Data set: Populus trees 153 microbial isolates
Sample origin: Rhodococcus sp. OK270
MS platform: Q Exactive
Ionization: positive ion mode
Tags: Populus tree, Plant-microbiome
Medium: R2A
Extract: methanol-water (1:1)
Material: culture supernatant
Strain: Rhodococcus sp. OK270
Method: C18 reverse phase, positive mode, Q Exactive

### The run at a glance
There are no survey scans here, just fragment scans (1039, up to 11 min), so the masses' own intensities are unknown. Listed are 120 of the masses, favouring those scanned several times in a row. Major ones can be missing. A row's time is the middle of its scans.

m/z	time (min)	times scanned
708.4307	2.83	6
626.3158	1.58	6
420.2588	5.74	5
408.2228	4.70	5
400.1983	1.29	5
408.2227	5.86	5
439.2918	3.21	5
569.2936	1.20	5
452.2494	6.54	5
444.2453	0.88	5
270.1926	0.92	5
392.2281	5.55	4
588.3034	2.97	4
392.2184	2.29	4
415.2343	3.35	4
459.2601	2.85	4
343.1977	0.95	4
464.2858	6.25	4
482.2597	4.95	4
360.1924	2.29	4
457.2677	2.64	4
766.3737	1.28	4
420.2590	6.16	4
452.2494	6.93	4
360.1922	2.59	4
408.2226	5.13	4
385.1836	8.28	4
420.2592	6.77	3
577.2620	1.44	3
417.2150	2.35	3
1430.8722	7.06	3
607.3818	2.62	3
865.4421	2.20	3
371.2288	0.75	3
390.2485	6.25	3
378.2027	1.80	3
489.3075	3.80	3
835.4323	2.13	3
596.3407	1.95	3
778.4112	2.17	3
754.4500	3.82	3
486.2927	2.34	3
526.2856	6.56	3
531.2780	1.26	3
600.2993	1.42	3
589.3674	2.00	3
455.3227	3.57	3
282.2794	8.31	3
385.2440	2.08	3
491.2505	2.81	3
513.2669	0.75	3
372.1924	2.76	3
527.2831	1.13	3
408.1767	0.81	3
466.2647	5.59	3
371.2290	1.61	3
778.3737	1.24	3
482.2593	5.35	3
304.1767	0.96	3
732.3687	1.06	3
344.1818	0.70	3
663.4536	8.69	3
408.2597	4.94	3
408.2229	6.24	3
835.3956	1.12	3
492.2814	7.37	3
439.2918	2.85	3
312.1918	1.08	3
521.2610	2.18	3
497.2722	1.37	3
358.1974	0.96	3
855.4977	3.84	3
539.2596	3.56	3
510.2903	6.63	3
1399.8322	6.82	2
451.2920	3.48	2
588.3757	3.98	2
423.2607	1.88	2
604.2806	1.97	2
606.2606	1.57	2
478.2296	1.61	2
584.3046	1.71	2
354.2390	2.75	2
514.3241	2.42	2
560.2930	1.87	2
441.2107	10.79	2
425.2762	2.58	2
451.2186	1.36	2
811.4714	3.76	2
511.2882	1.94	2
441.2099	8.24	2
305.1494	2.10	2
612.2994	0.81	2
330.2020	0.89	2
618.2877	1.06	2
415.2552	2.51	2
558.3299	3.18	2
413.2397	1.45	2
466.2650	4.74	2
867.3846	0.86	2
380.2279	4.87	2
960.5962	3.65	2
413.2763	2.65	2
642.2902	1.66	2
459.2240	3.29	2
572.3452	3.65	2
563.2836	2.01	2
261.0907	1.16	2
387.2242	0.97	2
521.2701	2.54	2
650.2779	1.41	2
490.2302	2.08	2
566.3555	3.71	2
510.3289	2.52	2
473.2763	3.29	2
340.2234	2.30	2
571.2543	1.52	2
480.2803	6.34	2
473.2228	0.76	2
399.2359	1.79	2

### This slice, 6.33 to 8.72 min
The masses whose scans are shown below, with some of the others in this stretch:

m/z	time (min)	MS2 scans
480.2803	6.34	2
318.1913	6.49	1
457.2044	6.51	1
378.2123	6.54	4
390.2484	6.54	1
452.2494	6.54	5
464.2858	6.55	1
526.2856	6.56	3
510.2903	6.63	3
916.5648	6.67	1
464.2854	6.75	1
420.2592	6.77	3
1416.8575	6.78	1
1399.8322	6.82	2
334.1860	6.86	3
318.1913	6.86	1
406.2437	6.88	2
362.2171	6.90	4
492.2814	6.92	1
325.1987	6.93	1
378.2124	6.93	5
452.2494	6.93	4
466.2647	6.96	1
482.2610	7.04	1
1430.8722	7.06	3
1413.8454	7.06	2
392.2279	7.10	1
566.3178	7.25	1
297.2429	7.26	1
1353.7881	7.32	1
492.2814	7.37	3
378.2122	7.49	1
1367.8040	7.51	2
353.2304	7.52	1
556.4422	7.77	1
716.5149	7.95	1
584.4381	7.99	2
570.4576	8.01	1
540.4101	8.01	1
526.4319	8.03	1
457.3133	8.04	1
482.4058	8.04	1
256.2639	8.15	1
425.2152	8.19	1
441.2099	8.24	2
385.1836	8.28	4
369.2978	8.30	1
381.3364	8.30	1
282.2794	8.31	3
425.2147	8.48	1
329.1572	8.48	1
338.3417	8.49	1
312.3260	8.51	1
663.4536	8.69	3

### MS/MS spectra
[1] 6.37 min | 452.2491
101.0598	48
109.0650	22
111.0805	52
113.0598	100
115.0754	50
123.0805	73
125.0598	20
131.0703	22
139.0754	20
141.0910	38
Best ion formula, uncertain: C20H38NO10+.
Peak assignments: 101.0598 C5H9O2+; 109.0650 C7H9O+; 111.0805 C7H11O+; 113.0598 C6H9O2+; 115.0754 C6H11O2+; 123.0805 C8H11O+; 125.0598 C7H9O2+; 131.0703 C6H11O3+; 139.0754 C8H11O2+; 141.0910 C8H13O2+

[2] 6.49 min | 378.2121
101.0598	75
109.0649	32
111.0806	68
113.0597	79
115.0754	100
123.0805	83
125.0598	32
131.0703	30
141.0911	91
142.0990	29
Best ion formula, uncertain: C17H32NO8+.
Peak assignments: 101.0598 C5H9O2+; 109.0649 C7H9O+; 111.0806 C7H11O+; 113.0597 C6H9O2+; 115.0754 C6H11O2+; 123.0805 C8H11O+; 125.0598 C7H9O2+; 131.0703 C6H11O3+; 141.0911 C8H13O2+

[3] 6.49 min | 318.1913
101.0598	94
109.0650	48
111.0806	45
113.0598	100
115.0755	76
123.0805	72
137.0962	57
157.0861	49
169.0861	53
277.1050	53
Ion C15H28NO6+, likely [M+NH4]+ of C15H24O6; structure open.
Peak assignments: 101.0598 C5H9O2+; 109.0650 C7H9O+; 111.0806 C7H11O+; 113.0598 C6H9O2+; 115.0755 C6H11O2+; 123.0805 C8H11O+; 137.0962 C9H13O+; 157.0861 C8H13O3+; 169.0861 C9H13O3+

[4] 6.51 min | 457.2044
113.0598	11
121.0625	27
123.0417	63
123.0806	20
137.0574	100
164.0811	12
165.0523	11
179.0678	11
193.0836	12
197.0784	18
Ion C20H34NaO10+, likely [M+Na]+ of C20H34O10; structure open.
Peak assignments: 113.0598 C6H9O2+; 121.0625 C6H10NaO+; 123.0417 C5H8NaO2+; 123.0806 C8H11O+; 137.0574 C6H10NaO2+; 165.0523 C7H10NaO3+; 179.0678 C8H12NaO3+; 193.0836 C9H14NaO3+; 197.0784 C8H14NaO4+

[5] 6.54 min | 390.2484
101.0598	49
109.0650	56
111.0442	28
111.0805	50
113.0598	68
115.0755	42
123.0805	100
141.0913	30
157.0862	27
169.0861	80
Ion C19H36NO7+, likely [M+NH4]+ of C19H32O7; structure open.
Peak assignments: 101.0598 C5H9O2+; 109.0650 C7H9O+; 111.0442 C6H7O2+; 111.0805 C7H11O+; 113.0598 C6H9O2+; 115.0755 C6H11O2+; 123.0805 C8H11O+; 141.0913 C8H13O2+; 157.0862 C8H13O3+; 169.0861 C9H13O3+

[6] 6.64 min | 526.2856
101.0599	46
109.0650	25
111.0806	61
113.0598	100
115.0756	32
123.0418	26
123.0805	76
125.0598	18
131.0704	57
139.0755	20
Low-mass fragments fit 131.0704 C6H11O3+, 125.0598 C7H9O2+, 123.0805 C8H11O+, 115.0756 C6H11O2+, 113.0598 C6H9O2+, 111.0806 C7H11O+, 109.0650 C7H9O+, 101.0599 C5H9O2+.

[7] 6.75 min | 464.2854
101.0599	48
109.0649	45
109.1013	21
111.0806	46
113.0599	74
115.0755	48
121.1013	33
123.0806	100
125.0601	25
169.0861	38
Ion C22H42NO9+, likely [M+NH4]+ of C22H38O9; structure open.
Peak assignments: 101.0599 C5H9O2+; 109.0649 C7H9O+; 109.1013 C8H13+; 111.0806 C7H11O+; 113.0599 C6H9O2+; 115.0755 C6H11O2+; 121.1013 C9H13+; 123.0806 C8H11O+; 125.0601 C7H9O2+; 169.0861 C9H13O3+

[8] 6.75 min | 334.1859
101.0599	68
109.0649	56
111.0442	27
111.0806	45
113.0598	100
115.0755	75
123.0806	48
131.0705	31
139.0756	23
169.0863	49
Ion C15H28NO7+, likely [M+NH4]+ of C15H24O7; structure open.
Peak assignments: 101.0599 C5H9O2+; 109.0649 C7H9O+; 111.0442 C6H7O2+; 111.0806 C7H11O+; 113.0598 C6H9O2+; 115.0755 C6H11O2+; 123.0806 C8H11O+; 131.0705 C6H11O3+; 139.0756 C8H11O2+; 169.0863 C9H13O3+

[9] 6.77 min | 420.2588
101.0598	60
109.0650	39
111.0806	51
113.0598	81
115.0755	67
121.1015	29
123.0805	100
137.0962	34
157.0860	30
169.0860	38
Ion C20H38NO8+, likely [M+NH4]+ of C20H34O8; structure open.
Peak assignments: 101.0598 C5H9O2+; 109.0650 C7H9O+; 111.0806 C7H11O+; 113.0598 C6H9O2+; 115.0755 C6H11O2+; 121.1015 C9H13+; 123.0805 C8H11O+; 137.0962 C9H13O+; 157.0860 C8H13O3+; 169.0860 C9H13O3+

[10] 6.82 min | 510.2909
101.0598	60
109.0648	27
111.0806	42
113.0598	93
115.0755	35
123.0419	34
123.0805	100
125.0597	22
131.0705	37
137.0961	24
Best ion formula, uncertain: C23H44NO11+. This ion alone may not settle the call.
Peak assignments: 101.0598 C5H9O2+; 109.0648 C7H9O+; 111.0806 C7H11O+; 113.0598 C6H9O2+; 115.0755 C6H11O2+; 123.0805 C8H11O+; 125.0597 C7H9O2+; 131.0705 C6H11O3+; 137.0961 C9H13O+

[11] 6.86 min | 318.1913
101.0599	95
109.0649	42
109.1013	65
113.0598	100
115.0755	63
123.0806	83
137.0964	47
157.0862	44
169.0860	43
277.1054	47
Ion C15H28NO6+, likely [M+NH4]+ of C15H24O6; structure open.
Peak assignments: 101.0599 C5H9O2+; 109.0649 C7H9O+; 109.1013 C8H13+; 113.0598 C6H9O2+; 115.0755 C6H11O2+; 123.0806 C8H11O+; 137.0964 C9H13O+; 157.0862 C8H13O3+; 169.0860 C9H13O3+

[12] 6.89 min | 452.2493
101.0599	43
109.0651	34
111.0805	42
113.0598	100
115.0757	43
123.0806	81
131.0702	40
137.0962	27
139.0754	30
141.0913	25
Best ion formula, uncertain: C20H38NO10+.
Peak assignments: 101.0599 C5H9O2+; 109.0651 C7H9O+; 111.0805 C7H11O+; 113.0598 C6H9O2+; 115.0757 C6H11O2+; 123.0806 C8H11O+; 131.0702 C6H11O3+; 137.0962 C9H13O+; 139.0754 C8H11O2+; 141.0913 C8H13O2+

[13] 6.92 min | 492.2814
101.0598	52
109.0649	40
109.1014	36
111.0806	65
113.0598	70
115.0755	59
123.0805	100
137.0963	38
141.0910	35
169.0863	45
Ion C23H42NO10+, likely [M+NH4]+ of C23H38O10; structure open.
Peak assignments: 101.0598 C5H9O2+; 109.0649 C7H9O+; 109.1014 C8H13+; 111.0806 C7H11O+; 113.0598 C6H9O2+; 115.0755 C6H11O2+; 123.0805 C8H11O+; 137.0963 C9H13O+; 141.0910 C8H13O2+; 169.0863 C9H13O3+

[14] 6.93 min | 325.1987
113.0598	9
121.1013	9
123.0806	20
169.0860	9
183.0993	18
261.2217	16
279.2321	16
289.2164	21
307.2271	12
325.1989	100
Ion C16H30NaO5+, likely [M+Na]+ of C16H30O5; structure open.
Peak assignments: 113.0598 C6H9O2+; 121.1013 C9H13+; 123.0806 C8H11O+; 169.0860 C9H13O3+; 183.0993 C8H16NaO3+; 325.1989 C16H30NaO5+ precursor

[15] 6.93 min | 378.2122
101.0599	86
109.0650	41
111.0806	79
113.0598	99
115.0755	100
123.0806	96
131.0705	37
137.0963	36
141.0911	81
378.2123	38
Best ion formula, uncertain: C17H32NO8+.
Peak assignments: 101.0599 C5H9O2+; 109.0650 C7H9O+; 111.0806 C7H11O+; 113.0598 C6H9O2+; 115.0755 C6H11O2+; 123.0806 C8H11O+; 131.0705 C6H11O3+; 137.0963 C9H13O+; 141.0911 C8H13O2+; 378.2123 C17H32NO8+ precursor

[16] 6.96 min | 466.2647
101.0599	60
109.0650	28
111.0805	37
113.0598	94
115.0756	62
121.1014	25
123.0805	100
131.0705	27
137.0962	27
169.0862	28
Ion C21H40NO10+, likely [M+NH4]+ of C21H36O10; structure open.
Peak assignments: 101.0599 C5H9O2+; 109.0650 C7H9O+; 111.0805 C7H11O+; 113.0598 C6H9O2+; 115.0756 C6H11O2+; 121.1014 C9H13+; 123.0805 C8H11O+; 131.0705 C6H11O3+; 137.0962 C9H13O+; 169.0862 C9H13O3+

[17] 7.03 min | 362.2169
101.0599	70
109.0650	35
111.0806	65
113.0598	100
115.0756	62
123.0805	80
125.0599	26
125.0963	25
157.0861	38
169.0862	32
Ion C17H32NO7+, likely [M+NH4]+ of C17H28O7; structure open.
Peak assignments: 101.0599 C5H9O2+; 109.0650 C7H9O+; 111.0806 C7H11O+; 113.0598 C6H9O2+; 115.0756 C6H11O2+; 123.0805 C8H11O+; 125.0599 C7H9O2+; 125.0963 C8H13O+; 157.0861 C8H13O3+; 169.0862 C9H13O3+

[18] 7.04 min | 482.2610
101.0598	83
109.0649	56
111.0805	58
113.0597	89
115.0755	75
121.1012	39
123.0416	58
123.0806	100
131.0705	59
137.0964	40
Low-mass fragments fit 137.0964 C9H13O+, 131.0705 C6H11O3+, 123.0806 C8H11O+, 121.1012 C9H13+, 115.0755 C6H11O2+, 113.0597 C6H9O2+, 111.0805 C7H11O+, 109.0649 C7H9O+, 101.0598 C5H9O2+.

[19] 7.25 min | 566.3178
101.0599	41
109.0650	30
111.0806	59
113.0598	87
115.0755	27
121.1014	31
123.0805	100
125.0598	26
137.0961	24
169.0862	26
Ion C26H48NO12+, likely [M+NH4]+ of C26H44O12; structure open.
Peak assignments: 101.0599 C5H9O2+; 109.0650 C7H9O+; 111.0806 C7H11O+; 113.0598 C6H9O2+; 115.0755 C6H11O2+; 121.1014 C9H13+; 123.0805 C8H11O+; 125.0598 C7H9O2+; 137.0961 C9H13O+; 169.0862 C9H13O3+

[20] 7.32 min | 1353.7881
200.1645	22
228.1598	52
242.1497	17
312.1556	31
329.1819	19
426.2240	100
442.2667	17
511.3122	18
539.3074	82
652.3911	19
No annotation.

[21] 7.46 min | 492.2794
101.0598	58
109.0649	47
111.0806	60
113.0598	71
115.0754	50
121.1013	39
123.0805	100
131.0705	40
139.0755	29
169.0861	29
Ion C23H42NO10+, likely [M+NH4]+ of C23H38O10; structure open.
Peak assignments: 101.0598 C5H9O2+; 109.0649 C7H9O+; 111.0806 C7H11O+; 113.0598 C6H9O2+; 115.0754 C6H11O2+; 121.1013 C9H13+; 123.0805 C8H11O+; 131.0705 C6H11O3+; 139.0755 C8H11O2+; 169.0861 C9H13O3+

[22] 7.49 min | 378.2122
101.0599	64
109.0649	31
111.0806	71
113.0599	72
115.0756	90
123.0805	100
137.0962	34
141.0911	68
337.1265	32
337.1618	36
Best ion formula, uncertain: C17H32NO8+.
Peak assignments: 101.0599 C5H9O2+; 109.0649 C7H9O+; 111.0806 C7H11O+; 113.0599 C6H9O2+; 115.0756 C6H11O2+; 123.0805 C8H11O+; 137.0962 C9H13O+; 141.0911 C8H13O2+

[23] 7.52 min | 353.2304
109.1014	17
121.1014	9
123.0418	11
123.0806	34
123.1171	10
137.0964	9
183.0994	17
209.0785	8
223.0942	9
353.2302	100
Ion C18H34NaO5+, likely [M+Na]+ of C18H34O5; structure open.
Peak assignments: 109.1014 C8H13+; 121.1014 C9H13+; 123.0418 C5H8NaO2+; 123.0806 C8H11O+; 123.1171 C9H15+; 137.0964 C9H13O+; 183.0994 C8H16NaO3+; 209.0785 C9H14NaO4+; 223.0942 C10H16NaO4+; 353.2302 C18H34NaO5+ precursor

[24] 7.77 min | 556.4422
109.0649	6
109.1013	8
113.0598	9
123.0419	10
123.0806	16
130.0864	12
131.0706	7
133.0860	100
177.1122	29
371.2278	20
Tentatively Octaethylene glycol monododecyl ether, CCCCCCCCCCCCOCCOCCOCCOCCOCCOCCOCCOCCO or a related isomer (C28H58O9, [M+NH4]+).
Peak assignments: 109.0649 C7H9O+; 109.1013 C8H13+; 113.0598 C6H9O2+; 123.0806 C8H11O+; 131.0706 C6H11O3+; 133.0860 C6H13O3+; 177.1122 C8H17O4+; 371.2278 C16H35O9+

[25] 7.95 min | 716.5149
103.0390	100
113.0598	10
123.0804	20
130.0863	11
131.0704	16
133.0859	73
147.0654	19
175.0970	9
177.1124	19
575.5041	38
Ion C35H74NO13+, likely [M+NH4]+ of C35H70O13; structure open. Class: Carboxylic acids and derivatives. A better scan would help confirm this.
Structure candidates for C35H70O13 [M+NH4]+, most likely first: CCCCCCCCCCCCCOCCOCCOCCOCCOCCOCCOCCOCCOCCOCCOCC(=O)O, p=0.28; CCCCCCCCCCCCCOC(=O)COCCOCCOCCOCCOCCOCCOCCOCCOCCOCCO (in silico), p=0.03; not listed, p=0.69
Peak assignments: 103.0390 C4H7O3+; 113.0598 C6H9O2+; 123.0804 C8H11O+; 131.0704 C6H11O3+; 133.0859 C6H13O3+; 147.0654 C6H11O4+; 175.0970 C8H15O4+; 177.1124 C8H17O4+

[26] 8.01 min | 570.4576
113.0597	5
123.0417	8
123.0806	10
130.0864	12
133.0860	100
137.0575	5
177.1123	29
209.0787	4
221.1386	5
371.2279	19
Ion C29H64NO9+, likely [M+NH4]+ of C29H60O9; structure open.
Structure candidates for C29H60O9 [M+NH4]+, most likely first: CCCCCCCCCCCC(C)OCCOCCOCCOCCOCCOCCOCCOCCO, p=0.27; CCCCCCCCCCCCCOCCOCCOCCOCCOCCOCCOCCOCCO, p=0.18; not listed, p=0.55
Peak assignments: 113.0597 C6H9O2+; 123.0806 C8H11O+; 133.0860 C6H13O3+; 177.1123 C8H17O4+; 221.1386 C10H21O5+; 371.2279 C16H35O9+

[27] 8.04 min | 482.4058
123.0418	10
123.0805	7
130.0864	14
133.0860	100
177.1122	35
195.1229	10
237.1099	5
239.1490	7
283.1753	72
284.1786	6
Ion C25H56NO7+, likely [M+NH4]+ of C25H52O7; structure open. Class: Organooxygen compounds.
Structure candidates for C25H52O7 [M+NH4]+, most likely first: CCCCCCCCCCCCCOCCOCCOCCOCCOCCOCCO, p=0.24; CCCCCCCCCCCC(C)OCCOCCOCCOCCOCCOCCO (in silico), p=0.08; not listed, p=0.68
Peak assignments: 123.0805 C8H11O+; 195.1229 C8H19O5+; 239.1490 C10H23O6+; 283.1753 C12H27O7+

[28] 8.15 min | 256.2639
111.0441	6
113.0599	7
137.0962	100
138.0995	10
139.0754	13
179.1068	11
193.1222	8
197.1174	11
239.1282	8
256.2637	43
Candidate ion formulas, none certain: C16H34NO+ 0.16.

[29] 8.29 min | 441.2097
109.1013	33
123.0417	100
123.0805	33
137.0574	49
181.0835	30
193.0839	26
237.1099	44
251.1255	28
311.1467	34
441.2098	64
Ion C20H34NaO9+, likely [M+Na]+ of C20H34O9; structure open.
Peak assignments: 109.1013 C8H13+; 123.0417 C5H8NaO2+; 123.0805 C8H11O+; 137.0574 C6H10NaO2+; 181.0835 C8H14NaO3+; 193.0839 C9H14NaO3+; 237.1099 C11H18NaO4+; 251.1255 C12H20NaO4+; 311.1467 C14H24NaO6+; 441.2098 C20H34NaO9+ precursor

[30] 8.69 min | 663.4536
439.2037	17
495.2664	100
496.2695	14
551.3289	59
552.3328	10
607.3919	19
Neutral formula C42H63O4P ([M+H]+); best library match Tris(2,4-di-tert-butylphenyl)phosphate, SMILES CC(C)(C)c1ccc(OP(=O)(Oc2ccc(C(C)(C)C)cc2C(C)(C)C)Oc2ccc(C(C)(C)C)cc2C(C)(C)C)c(C(C)(C)C)c1.
Peak assignments: 439.2037 C26H32O4P+; 495.2664 C30H40O4P+; 551.3289 C34H48O4P+; 607.3919 C38H56O4P+

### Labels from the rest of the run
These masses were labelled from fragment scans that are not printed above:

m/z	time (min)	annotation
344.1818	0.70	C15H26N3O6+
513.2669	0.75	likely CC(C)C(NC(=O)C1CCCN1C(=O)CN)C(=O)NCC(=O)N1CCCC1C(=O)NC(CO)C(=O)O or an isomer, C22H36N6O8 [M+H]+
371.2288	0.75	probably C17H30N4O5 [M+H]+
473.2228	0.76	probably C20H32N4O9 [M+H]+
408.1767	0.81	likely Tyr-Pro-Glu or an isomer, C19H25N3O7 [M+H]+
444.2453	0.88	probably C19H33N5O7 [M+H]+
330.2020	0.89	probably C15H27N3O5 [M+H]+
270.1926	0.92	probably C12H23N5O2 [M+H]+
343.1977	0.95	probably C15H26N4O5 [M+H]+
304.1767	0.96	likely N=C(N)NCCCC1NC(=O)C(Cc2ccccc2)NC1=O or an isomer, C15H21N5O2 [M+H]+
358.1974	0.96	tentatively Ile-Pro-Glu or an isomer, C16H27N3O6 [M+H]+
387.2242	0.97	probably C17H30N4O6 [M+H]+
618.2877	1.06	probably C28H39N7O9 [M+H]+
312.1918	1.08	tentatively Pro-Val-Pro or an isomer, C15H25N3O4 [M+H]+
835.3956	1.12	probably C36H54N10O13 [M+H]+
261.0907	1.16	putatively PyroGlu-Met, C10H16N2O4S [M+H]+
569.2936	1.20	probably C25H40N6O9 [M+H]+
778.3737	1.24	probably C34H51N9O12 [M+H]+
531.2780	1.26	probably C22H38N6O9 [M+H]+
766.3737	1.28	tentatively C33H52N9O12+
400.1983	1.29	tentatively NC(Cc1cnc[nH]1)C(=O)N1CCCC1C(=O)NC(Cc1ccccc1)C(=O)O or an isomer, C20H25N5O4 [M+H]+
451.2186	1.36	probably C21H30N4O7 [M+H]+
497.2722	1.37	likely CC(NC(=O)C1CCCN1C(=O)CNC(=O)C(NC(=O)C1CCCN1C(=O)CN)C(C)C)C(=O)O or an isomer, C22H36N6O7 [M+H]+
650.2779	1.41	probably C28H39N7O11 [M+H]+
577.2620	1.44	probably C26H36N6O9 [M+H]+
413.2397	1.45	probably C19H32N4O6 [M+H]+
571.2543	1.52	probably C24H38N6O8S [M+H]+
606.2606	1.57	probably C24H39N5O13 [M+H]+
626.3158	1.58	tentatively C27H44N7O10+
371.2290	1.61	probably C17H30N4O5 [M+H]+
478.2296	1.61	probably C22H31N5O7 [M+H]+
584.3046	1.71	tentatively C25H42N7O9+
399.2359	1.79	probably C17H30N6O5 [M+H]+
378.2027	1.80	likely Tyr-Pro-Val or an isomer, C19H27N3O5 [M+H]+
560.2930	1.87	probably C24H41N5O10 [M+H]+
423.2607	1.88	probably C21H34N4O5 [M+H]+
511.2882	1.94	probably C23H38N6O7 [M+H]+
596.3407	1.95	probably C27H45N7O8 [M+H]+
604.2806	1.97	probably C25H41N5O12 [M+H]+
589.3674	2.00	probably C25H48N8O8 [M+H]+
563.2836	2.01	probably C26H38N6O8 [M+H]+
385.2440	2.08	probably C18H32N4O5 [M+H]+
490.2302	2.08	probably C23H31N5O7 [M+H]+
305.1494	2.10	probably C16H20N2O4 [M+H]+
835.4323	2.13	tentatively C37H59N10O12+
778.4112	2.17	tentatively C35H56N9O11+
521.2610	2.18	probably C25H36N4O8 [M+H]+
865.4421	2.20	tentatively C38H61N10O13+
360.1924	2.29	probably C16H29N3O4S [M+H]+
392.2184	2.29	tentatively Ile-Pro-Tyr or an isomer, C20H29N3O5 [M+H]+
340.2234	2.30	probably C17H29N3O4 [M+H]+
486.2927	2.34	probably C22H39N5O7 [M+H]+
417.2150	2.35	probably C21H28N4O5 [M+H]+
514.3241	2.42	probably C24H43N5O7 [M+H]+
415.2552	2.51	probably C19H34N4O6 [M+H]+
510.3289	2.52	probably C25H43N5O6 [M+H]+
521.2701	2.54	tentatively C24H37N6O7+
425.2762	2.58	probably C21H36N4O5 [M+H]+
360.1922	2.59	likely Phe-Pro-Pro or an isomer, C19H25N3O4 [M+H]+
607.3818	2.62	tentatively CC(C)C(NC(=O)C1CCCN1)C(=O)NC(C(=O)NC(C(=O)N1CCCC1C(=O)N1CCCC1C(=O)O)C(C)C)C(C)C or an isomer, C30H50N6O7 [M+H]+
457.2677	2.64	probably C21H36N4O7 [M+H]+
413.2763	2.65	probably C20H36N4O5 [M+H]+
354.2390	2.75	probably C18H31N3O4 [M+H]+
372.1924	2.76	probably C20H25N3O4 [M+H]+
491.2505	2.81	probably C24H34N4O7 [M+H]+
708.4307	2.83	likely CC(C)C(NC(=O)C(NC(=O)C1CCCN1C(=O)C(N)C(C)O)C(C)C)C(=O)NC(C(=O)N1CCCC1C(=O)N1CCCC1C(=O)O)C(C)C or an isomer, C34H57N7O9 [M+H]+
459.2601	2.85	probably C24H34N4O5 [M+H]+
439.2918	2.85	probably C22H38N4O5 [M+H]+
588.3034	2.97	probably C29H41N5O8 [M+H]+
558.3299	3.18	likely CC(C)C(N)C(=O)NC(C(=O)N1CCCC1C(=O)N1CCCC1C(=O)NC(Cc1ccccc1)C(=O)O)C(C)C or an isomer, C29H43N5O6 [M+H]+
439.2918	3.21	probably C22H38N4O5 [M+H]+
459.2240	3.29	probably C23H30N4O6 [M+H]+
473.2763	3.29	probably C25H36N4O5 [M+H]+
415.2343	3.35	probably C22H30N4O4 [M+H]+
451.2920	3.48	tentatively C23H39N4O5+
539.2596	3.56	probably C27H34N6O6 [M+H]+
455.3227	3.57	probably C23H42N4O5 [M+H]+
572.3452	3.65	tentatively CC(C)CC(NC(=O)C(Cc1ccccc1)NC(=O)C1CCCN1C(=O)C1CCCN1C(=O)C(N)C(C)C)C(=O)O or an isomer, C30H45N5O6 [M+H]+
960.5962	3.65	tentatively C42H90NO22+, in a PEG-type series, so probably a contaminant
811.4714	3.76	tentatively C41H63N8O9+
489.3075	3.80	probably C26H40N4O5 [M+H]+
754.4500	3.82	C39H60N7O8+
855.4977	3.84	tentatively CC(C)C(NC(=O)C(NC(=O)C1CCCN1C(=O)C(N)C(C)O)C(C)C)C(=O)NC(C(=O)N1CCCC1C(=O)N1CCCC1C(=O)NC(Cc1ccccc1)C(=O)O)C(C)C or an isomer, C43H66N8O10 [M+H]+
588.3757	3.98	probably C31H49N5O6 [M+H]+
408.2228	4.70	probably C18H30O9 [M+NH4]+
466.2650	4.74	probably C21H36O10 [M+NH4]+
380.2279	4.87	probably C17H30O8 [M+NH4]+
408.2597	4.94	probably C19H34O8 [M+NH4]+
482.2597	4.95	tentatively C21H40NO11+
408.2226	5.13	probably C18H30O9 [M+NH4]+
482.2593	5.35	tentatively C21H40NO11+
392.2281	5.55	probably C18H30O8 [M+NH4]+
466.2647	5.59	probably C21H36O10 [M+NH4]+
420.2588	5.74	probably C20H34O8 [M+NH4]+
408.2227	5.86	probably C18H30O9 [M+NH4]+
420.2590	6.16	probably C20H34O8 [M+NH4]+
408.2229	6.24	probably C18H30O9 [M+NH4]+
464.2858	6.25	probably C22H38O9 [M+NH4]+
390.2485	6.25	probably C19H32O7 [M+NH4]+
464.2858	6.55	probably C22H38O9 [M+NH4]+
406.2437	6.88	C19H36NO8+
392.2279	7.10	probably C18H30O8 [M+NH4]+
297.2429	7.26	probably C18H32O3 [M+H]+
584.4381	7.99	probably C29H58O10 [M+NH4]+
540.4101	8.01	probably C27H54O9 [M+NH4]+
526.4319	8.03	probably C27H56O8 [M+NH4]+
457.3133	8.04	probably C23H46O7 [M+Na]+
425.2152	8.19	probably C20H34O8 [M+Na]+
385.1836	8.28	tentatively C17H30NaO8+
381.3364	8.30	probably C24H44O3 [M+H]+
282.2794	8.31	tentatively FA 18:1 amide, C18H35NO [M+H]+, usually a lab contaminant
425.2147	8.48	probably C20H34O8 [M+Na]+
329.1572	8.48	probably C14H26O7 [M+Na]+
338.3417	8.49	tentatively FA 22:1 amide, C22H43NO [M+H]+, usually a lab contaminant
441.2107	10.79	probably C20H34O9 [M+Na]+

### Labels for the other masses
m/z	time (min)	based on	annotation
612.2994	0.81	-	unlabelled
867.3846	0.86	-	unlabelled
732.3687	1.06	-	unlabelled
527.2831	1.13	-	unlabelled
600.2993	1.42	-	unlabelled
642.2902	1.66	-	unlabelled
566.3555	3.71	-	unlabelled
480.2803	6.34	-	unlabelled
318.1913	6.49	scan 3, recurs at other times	probably C15H24O6 [M+NH4]+ (perhaps background, or a peak's tail)
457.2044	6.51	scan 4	probably C20H34O10 [M+Na]+
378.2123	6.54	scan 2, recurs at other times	tentatively C17H32NO8+ (perhaps background, or a peak's tail)
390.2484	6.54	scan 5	probably C19H32O7 [M+NH4]+
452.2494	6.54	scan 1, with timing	probably [M+NH4]+ of the molecule that gives 457.2044 (C20H34O10)
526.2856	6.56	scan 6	unlabelled
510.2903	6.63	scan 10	tentatively C23H44NO11+
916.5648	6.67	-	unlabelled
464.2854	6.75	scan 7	probably C22H38O9 [M+NH4]+
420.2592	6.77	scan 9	probably C20H34O8 [M+NH4]+
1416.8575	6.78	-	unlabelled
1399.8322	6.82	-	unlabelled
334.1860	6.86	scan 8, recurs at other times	probably C15H24O7 [M+NH4]+ (perhaps background, or a peak's tail)
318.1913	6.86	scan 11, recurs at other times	probably C15H24O6 [M+NH4]+ (perhaps background, or a peak's tail)
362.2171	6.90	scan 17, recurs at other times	probably C17H28O7 [M+NH4]+ (perhaps background, or a peak's tail)
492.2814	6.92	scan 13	probably C23H38O10 [M+NH4]+
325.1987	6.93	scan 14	probably C16H30O5 [M+Na]+
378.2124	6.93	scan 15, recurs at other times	tentatively C17H32NO8+ (perhaps background, or a peak's tail)
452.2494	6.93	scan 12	tentatively C20H38NO10+
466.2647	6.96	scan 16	probably C21H36O10 [M+NH4]+
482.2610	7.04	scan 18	unlabelled
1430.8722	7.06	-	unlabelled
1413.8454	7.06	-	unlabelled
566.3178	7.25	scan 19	probably C26H44O12 [M+NH4]+
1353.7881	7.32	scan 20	unlabelled
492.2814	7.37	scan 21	probably C23H38O10 [M+NH4]+
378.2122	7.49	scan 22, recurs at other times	tentatively C17H32NO8+ (perhaps background, or a peak's tail)
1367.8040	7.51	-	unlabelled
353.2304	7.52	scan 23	probably C18H34O5 [M+Na]+
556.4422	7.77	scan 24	tentatively Octaethylene glycol monododecyl ether or an isomer, C28H58O9 [M+NH4]+, usually a lab contaminant
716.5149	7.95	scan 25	probably C35H70O13 [M+NH4]+
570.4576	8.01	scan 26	probably C29H60O9 [M+NH4]+
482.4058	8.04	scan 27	probably C25H52O7 [M+NH4]+
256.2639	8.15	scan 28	unlabelled
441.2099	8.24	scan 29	probably C20H34O9 [M+Na]+
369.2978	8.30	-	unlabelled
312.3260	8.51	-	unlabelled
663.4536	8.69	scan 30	putatively Tris(2,4-di-tert-butylphenyl)phosphate, C42H63O4P [M+H]+, usually a lab contaminant

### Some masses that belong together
- At 6.51 min, 2 masses probably come from one molecule, C20H34O10: 457.2044 [M+Na]+ and 452.2494 [M+NH4]+.